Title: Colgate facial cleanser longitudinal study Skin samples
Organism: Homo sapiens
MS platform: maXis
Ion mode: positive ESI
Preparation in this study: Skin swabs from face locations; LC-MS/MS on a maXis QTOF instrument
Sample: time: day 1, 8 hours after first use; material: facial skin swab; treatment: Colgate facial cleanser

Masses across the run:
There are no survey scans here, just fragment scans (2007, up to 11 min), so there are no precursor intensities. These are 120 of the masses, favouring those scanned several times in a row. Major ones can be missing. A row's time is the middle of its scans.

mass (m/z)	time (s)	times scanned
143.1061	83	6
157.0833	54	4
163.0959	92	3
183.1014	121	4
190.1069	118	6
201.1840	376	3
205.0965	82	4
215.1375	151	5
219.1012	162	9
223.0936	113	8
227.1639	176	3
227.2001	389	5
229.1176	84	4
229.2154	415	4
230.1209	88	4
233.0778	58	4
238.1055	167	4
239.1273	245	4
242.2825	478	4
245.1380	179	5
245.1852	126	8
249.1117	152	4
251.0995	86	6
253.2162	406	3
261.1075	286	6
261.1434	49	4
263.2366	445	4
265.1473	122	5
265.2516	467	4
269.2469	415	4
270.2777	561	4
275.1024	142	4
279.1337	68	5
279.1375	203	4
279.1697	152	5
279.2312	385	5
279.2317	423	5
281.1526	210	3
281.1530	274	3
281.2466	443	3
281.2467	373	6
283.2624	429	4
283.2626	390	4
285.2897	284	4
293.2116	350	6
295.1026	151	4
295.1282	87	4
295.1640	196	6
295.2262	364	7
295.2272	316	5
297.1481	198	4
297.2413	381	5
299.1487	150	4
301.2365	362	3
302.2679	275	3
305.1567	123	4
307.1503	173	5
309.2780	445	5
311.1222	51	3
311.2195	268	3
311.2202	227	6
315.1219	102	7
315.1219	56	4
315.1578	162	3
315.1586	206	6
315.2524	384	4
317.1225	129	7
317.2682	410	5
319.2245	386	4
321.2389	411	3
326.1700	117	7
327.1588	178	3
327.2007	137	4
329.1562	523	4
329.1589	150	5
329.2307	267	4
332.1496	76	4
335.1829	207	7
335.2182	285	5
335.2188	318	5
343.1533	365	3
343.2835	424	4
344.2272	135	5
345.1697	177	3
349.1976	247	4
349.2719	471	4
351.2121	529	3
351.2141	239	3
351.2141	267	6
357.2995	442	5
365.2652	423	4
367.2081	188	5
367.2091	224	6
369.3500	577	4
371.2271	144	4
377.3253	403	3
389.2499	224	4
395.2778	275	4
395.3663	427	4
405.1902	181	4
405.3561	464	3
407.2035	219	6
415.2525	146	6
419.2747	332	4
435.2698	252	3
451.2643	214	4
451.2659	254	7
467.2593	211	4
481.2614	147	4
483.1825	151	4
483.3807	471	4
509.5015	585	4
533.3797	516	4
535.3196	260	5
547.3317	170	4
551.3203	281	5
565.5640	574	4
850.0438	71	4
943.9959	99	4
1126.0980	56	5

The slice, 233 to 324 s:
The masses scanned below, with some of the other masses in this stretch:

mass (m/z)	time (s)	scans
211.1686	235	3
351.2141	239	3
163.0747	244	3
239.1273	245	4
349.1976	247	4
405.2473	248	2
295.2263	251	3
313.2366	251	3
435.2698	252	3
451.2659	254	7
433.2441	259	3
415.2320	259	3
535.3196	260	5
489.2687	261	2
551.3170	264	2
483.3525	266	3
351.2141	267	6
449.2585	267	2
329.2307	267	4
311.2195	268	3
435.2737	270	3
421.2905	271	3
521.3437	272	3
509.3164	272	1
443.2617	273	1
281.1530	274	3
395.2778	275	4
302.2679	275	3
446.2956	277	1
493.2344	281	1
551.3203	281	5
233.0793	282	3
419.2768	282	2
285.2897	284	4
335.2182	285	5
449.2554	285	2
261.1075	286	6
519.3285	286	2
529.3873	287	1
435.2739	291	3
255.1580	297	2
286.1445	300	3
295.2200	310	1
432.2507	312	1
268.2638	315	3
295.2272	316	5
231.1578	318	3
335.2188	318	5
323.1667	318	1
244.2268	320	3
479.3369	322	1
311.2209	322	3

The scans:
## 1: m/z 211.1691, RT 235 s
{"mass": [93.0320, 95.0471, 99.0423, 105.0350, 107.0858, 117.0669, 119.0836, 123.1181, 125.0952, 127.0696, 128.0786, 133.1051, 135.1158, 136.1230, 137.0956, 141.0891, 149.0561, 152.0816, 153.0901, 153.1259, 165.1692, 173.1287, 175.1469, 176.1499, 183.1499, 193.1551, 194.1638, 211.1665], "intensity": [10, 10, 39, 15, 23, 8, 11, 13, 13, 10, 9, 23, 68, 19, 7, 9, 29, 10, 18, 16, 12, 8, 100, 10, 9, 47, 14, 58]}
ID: Mass differences fit 2 H2O to 175.1469. Low-mass fragments fit 107.0858 C8H11+. No confident formula. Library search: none.

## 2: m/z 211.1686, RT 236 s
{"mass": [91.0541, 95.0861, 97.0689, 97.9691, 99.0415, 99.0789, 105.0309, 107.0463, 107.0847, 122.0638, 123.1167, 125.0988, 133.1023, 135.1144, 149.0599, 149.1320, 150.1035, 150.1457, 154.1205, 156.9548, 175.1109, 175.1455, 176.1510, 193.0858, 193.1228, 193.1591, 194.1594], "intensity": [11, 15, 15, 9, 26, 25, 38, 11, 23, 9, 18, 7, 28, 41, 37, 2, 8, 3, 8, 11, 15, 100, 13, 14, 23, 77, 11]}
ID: Composition C13H23O2+; not identified further. A better scan would help confirm this.

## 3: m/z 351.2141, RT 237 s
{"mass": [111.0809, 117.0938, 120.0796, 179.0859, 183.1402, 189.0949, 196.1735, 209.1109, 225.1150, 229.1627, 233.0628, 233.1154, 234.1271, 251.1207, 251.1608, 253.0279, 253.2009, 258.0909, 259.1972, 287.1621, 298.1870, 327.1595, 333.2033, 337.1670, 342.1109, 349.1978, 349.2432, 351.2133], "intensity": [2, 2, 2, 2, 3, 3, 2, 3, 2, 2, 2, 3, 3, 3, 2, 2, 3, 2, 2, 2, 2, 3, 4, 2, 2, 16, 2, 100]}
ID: Mass differences fit H2O to 333.2033. No confident formula. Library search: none.

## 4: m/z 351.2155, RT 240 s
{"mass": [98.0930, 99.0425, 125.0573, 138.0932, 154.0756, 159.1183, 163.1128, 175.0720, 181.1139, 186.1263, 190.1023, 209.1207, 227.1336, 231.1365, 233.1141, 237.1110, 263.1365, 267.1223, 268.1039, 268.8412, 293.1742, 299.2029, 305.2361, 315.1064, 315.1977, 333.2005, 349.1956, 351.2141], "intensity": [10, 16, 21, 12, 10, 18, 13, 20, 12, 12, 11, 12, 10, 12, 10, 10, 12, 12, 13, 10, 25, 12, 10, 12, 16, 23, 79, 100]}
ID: Ion C20H31O5+, likely [M+H]+ of C20H30O5; structure open.

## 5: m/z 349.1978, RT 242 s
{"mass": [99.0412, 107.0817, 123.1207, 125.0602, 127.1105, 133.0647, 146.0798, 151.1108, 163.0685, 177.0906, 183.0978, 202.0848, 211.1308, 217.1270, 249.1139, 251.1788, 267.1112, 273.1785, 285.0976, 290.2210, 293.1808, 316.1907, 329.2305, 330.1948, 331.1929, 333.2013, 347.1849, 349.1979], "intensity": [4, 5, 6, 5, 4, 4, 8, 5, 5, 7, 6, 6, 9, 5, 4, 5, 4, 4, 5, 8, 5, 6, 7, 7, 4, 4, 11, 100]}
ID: Tentative composition C20H29O5+. A better scan would help confirm this.

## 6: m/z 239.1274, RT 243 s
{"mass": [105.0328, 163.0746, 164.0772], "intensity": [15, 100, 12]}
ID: Ion C13H19O4+, likely [M+H]+ of C13H18O4; structure open. Confidence 1.00. Class: Benzene and substituted derivatives.
Peak formulas, by exact mass: 105.0328 = C7H5O+ loss of C6H14O3; 163.0746 = C10H11O2+ loss of C3H8O2

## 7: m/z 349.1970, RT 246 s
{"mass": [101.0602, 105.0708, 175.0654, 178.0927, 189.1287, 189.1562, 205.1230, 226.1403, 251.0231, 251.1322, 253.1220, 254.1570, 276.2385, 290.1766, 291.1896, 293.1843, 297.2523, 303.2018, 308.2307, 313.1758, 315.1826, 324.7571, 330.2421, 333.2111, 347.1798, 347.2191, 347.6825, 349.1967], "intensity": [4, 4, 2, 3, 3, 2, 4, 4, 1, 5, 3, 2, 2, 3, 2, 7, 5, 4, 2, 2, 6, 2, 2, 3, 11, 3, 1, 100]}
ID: Tentative composition C18H30NaO5+. A better scan would help confirm this.

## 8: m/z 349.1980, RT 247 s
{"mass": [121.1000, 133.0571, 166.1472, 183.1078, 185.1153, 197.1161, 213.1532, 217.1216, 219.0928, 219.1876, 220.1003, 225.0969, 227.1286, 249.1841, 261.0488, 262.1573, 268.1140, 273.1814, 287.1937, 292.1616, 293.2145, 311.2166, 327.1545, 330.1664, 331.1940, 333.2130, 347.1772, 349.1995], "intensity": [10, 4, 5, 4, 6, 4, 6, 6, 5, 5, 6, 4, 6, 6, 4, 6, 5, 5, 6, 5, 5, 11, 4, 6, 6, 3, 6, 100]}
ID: Tentative composition C20H29O5+. A better scan would help confirm this.

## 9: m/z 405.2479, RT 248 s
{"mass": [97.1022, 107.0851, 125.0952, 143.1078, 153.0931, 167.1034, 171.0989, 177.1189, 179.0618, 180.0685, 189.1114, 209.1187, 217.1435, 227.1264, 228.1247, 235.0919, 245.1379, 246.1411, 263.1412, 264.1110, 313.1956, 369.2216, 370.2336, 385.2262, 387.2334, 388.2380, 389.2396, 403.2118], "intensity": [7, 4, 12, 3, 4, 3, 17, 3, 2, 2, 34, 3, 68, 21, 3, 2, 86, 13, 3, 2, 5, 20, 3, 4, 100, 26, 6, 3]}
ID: Composition C20H37O8+; not identified further. A better scan would help confirm this. Confidence 0.97.
Peak formulas, by exact mass: 97.1022 = C7H13+; 107.0851 = C8H11+; 125.0952 = C8H13O+; 189.1114 = C9H17O4+; 217.1435 = C11H21O4+ loss of C9H16O4; 227.1264 = C12H19O4+ loss of C8H18O4; 245.1379 = C12H21O5+ loss of C8H16O3

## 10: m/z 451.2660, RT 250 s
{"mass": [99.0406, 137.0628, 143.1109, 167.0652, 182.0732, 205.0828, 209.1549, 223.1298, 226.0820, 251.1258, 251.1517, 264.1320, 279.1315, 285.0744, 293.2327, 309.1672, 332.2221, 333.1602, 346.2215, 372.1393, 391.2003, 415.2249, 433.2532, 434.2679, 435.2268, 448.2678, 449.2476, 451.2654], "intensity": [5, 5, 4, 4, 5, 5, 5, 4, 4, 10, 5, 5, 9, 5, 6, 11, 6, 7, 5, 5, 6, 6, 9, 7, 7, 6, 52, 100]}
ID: Mass differences fit H2O to 433.2532. No confident formula. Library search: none.

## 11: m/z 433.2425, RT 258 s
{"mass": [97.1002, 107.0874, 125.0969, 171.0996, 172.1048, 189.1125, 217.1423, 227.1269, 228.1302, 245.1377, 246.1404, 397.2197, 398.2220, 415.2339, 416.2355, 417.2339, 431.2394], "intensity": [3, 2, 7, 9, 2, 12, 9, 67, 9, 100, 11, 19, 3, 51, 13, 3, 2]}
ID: Tentative composition C21H37O9+.
Peak formulas, by exact mass: 125.0969 = C8H13O+; 189.1125 = C9H17O4+; 217.1423 = C11H21O4+; 227.1269 = C12H19O4+; 245.1377 = C12H21O5+ loss of C9H16O4; 397.2197 = C21H33O7+ loss of 2 H2O; 415.2339 = C21H35O8+ loss of H2O

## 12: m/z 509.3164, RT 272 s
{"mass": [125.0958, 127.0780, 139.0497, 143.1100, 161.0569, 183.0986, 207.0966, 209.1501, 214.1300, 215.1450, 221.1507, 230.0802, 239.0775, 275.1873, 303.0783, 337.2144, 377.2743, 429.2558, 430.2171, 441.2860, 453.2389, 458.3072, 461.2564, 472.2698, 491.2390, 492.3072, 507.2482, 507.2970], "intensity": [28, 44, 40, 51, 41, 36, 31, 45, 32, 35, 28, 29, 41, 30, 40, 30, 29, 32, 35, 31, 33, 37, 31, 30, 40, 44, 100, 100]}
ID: Mass differences fit C5H8O4 to 377.2743. No confident formula. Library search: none.

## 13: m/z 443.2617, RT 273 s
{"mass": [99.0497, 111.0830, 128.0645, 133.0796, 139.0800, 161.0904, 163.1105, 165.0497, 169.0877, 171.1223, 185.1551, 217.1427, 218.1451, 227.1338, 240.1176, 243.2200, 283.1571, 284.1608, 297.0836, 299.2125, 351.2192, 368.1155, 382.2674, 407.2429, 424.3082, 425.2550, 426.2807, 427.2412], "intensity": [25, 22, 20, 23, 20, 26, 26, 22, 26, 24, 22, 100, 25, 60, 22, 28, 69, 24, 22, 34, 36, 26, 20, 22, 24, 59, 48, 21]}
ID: Mass differences fit 2 H2O to 407.2429. No confident formula. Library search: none.

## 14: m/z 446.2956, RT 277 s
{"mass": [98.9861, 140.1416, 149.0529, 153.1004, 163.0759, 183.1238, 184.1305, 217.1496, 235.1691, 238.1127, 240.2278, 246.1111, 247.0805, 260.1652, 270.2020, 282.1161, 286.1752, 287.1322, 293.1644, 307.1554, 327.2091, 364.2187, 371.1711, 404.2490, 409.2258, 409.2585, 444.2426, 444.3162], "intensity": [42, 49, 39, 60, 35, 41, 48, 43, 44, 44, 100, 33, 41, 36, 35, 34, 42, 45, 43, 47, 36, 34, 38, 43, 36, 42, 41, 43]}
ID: Mass differences fit C3H6 to 404.2490. No confident formula. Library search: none.

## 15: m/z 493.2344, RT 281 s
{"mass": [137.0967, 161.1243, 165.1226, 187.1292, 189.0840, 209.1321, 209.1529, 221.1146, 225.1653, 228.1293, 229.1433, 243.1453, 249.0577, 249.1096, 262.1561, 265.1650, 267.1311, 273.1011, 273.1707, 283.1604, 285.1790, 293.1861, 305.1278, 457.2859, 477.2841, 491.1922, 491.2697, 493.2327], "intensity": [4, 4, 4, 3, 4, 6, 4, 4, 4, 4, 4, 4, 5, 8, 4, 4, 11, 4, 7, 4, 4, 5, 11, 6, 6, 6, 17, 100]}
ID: Low-mass fragments fit 165.1226 C6H17N2O3+, 137.0967 C9H13O+. No confident formula. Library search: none.

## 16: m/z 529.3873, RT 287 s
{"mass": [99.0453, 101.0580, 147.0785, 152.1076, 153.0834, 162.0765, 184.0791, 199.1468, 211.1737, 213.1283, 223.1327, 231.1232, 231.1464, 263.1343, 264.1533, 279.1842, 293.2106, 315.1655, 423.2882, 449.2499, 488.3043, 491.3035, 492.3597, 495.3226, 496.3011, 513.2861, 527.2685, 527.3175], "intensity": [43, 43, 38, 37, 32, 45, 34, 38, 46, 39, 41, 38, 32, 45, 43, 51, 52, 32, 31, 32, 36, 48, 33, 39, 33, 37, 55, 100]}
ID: Tentative composition C33H53O5+. Some main peaks are unassigned, so the spectrum may be mixed.

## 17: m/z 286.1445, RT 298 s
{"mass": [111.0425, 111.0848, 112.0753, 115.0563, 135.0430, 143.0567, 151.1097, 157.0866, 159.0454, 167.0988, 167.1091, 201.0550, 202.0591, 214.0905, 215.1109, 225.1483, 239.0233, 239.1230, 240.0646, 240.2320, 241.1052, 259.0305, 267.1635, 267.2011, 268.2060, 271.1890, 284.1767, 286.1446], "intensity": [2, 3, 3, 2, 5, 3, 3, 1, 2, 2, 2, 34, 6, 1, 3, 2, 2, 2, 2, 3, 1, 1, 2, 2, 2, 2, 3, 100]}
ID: Composition C17H20NO3+; not identified further. Confidence 0.96. Class: Benzodioxoles.
Peak formulas, by exact mass: 111.0425 = C6H7O2+ loss of C11H13NO; 112.0753 = C6H10NO+ loss of C11H10O2; 135.0430 = C8H7O2+ loss of C9H13NO; 201.0550 = C12H9O3+ loss of C5H11N; 286.1446 = C17H20NO3+ (precursor)

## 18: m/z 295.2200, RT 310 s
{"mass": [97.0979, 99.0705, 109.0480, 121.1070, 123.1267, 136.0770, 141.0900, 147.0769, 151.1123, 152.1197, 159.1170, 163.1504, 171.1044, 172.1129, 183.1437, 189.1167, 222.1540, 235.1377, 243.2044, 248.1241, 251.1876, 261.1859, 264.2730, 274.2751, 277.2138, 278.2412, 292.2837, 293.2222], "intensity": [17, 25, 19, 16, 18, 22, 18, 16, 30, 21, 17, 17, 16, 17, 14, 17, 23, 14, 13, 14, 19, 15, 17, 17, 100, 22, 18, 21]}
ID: Low-mass fragments fit 172.1129 C12H14N+. No confident formula. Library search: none.

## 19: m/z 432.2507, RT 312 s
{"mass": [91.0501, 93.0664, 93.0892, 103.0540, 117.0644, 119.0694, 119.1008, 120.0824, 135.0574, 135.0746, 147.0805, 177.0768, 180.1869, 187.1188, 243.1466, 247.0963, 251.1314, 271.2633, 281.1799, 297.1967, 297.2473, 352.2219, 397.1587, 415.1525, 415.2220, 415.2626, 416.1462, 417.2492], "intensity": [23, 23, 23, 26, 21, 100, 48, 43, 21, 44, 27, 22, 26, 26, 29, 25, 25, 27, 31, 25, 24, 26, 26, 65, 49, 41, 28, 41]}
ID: Mass differences fit NH3 to 415.2220. Low-mass fragments fit 119.0694 C5H11O3+, 117.0644 C4H9N2O2+, 103.0540 C8H7+. No confident formula. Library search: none.

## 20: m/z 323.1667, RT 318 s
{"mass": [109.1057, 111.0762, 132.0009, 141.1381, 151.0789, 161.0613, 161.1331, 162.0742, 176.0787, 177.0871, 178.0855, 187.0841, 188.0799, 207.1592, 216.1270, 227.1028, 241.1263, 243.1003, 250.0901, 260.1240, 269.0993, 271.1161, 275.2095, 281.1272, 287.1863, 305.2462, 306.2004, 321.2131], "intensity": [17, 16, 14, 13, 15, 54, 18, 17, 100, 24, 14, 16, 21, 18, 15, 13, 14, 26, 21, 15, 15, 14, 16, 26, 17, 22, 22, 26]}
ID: Low-mass fragments fit 161.1331 C12H17+, 141.1381 C8H17N2+. No confident formula. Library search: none.

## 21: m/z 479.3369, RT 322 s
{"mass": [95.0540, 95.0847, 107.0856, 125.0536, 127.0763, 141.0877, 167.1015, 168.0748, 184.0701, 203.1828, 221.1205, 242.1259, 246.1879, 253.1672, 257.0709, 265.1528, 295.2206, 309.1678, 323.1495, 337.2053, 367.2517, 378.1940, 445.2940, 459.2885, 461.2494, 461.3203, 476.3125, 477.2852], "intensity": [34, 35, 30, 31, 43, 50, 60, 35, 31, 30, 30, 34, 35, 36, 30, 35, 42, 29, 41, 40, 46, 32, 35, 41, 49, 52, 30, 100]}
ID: Low-mass fragments fit 127.0763 C7H11O2+, 107.0856 C8H11+. No confident formula. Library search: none.

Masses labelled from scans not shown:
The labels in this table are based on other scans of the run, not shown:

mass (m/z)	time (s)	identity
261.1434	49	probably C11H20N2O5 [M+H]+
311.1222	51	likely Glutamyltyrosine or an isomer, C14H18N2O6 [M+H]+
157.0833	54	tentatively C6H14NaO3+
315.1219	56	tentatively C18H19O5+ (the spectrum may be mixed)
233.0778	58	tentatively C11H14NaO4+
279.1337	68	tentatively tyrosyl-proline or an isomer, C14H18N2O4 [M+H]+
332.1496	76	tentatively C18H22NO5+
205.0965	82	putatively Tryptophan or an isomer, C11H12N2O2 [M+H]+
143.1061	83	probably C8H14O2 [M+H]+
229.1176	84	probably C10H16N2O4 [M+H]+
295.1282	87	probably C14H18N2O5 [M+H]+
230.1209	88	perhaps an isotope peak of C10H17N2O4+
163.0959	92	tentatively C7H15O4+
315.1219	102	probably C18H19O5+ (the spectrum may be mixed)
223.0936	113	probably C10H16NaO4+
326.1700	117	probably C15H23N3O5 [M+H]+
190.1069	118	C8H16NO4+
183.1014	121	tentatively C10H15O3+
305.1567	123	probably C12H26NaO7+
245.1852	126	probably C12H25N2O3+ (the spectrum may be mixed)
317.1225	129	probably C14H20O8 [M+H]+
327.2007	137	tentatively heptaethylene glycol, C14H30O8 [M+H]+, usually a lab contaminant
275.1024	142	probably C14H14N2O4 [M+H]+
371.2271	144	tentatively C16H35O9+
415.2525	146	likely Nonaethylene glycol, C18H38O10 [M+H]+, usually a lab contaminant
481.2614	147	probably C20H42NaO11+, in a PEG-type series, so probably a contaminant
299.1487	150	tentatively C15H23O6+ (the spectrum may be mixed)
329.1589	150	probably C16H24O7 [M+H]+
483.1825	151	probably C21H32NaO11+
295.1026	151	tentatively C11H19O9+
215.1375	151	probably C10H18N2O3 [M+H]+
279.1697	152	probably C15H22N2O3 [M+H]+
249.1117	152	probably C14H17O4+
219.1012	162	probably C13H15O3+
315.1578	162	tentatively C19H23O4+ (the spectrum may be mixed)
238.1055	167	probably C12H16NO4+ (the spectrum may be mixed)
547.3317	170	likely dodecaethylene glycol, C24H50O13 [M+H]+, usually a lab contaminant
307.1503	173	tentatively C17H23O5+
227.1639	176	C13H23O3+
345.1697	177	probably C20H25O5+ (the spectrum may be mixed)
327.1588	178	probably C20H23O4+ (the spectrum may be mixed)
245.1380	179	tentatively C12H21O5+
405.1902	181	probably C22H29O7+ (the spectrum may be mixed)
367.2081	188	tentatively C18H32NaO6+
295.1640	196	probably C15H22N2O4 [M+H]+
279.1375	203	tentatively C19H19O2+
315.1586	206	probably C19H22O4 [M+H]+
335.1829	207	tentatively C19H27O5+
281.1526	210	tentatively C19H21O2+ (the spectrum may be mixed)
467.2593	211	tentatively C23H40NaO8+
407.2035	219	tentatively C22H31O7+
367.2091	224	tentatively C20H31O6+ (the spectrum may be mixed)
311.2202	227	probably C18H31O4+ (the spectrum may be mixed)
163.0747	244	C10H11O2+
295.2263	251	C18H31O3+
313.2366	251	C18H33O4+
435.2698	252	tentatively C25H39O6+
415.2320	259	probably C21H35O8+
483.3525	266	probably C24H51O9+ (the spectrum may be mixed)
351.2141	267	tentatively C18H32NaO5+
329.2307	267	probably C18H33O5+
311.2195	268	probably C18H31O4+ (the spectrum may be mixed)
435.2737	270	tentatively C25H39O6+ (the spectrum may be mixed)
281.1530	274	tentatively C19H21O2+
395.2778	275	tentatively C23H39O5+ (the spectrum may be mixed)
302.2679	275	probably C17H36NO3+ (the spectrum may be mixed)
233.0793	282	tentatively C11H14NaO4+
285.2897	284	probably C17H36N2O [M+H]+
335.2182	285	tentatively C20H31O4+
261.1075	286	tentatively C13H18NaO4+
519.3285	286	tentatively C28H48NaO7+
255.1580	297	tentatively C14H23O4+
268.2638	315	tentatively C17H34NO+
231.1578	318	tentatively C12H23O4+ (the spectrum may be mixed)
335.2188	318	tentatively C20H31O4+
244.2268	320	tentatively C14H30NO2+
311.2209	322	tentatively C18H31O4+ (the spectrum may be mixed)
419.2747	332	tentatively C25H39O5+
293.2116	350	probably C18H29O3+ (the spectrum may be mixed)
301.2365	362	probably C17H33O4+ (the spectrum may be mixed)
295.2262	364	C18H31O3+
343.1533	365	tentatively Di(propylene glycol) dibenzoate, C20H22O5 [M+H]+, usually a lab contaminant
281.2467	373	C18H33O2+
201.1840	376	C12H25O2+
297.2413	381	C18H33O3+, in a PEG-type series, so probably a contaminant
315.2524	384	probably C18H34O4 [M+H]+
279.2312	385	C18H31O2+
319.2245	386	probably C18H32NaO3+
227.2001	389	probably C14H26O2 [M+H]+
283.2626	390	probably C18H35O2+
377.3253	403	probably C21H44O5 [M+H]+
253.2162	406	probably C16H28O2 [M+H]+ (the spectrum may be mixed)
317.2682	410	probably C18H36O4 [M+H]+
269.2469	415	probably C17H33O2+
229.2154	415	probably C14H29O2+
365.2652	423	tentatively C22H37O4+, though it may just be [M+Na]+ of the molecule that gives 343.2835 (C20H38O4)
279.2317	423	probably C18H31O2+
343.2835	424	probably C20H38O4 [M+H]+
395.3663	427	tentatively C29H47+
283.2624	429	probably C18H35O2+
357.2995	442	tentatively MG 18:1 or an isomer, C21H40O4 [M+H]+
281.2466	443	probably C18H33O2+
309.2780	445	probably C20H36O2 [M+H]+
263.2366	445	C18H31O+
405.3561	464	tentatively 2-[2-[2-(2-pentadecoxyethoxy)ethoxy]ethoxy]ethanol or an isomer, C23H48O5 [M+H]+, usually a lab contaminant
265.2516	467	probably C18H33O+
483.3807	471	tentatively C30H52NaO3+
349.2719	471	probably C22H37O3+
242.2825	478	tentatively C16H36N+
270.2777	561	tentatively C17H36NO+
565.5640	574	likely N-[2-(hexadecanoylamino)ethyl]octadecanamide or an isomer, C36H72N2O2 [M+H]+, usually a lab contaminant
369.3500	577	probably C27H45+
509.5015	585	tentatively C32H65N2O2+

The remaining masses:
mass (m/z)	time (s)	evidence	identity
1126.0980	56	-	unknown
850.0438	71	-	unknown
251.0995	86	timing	probably [M+Na]+ of the molecule that gives 229.1176 (C10H16N2O4)
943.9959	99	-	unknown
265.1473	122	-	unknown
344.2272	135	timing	probably [M+NH4]+ of the molecule that gives 327.2007 (tentatively heptaethylene glycol), usually a lab contaminant
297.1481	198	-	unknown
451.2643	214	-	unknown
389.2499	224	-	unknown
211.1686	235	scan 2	probably C13H23O2+
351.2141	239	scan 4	probably C20H30O5 [M+H]+
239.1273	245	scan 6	probably C13H18O4 [M+H]+
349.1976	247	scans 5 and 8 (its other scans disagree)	tentatively C20H29O5+
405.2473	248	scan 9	probably C20H37O8+
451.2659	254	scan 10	unknown
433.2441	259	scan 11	tentatively C21H37O9+
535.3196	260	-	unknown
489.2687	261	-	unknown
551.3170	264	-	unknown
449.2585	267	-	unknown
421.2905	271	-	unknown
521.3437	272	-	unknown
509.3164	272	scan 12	unknown
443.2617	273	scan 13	unknown
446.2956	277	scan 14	unknown
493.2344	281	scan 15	unknown
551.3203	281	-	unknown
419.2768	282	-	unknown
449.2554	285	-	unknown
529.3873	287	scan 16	tentatively C33H53O5+ (the spectrum may be mixed)
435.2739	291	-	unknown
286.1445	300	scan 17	C17H20NO3+
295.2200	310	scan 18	unknown
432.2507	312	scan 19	unknown
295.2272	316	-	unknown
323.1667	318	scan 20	unknown
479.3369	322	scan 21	unknown
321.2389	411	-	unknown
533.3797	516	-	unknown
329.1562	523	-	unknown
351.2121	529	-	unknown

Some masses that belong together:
- At 84 s, 2 masses probably come from one molecule, C10H16N2O4: 229.1176 [M+H]+ and 251.0995 [M+Na]+.
- At 137 s, 2 masses probably come from one molecule, tentatively heptaethylene glycol (C14H30O8), usually a lab contaminant: 327.2007 [M+H]+ and 344.2272 [M+NH4]+.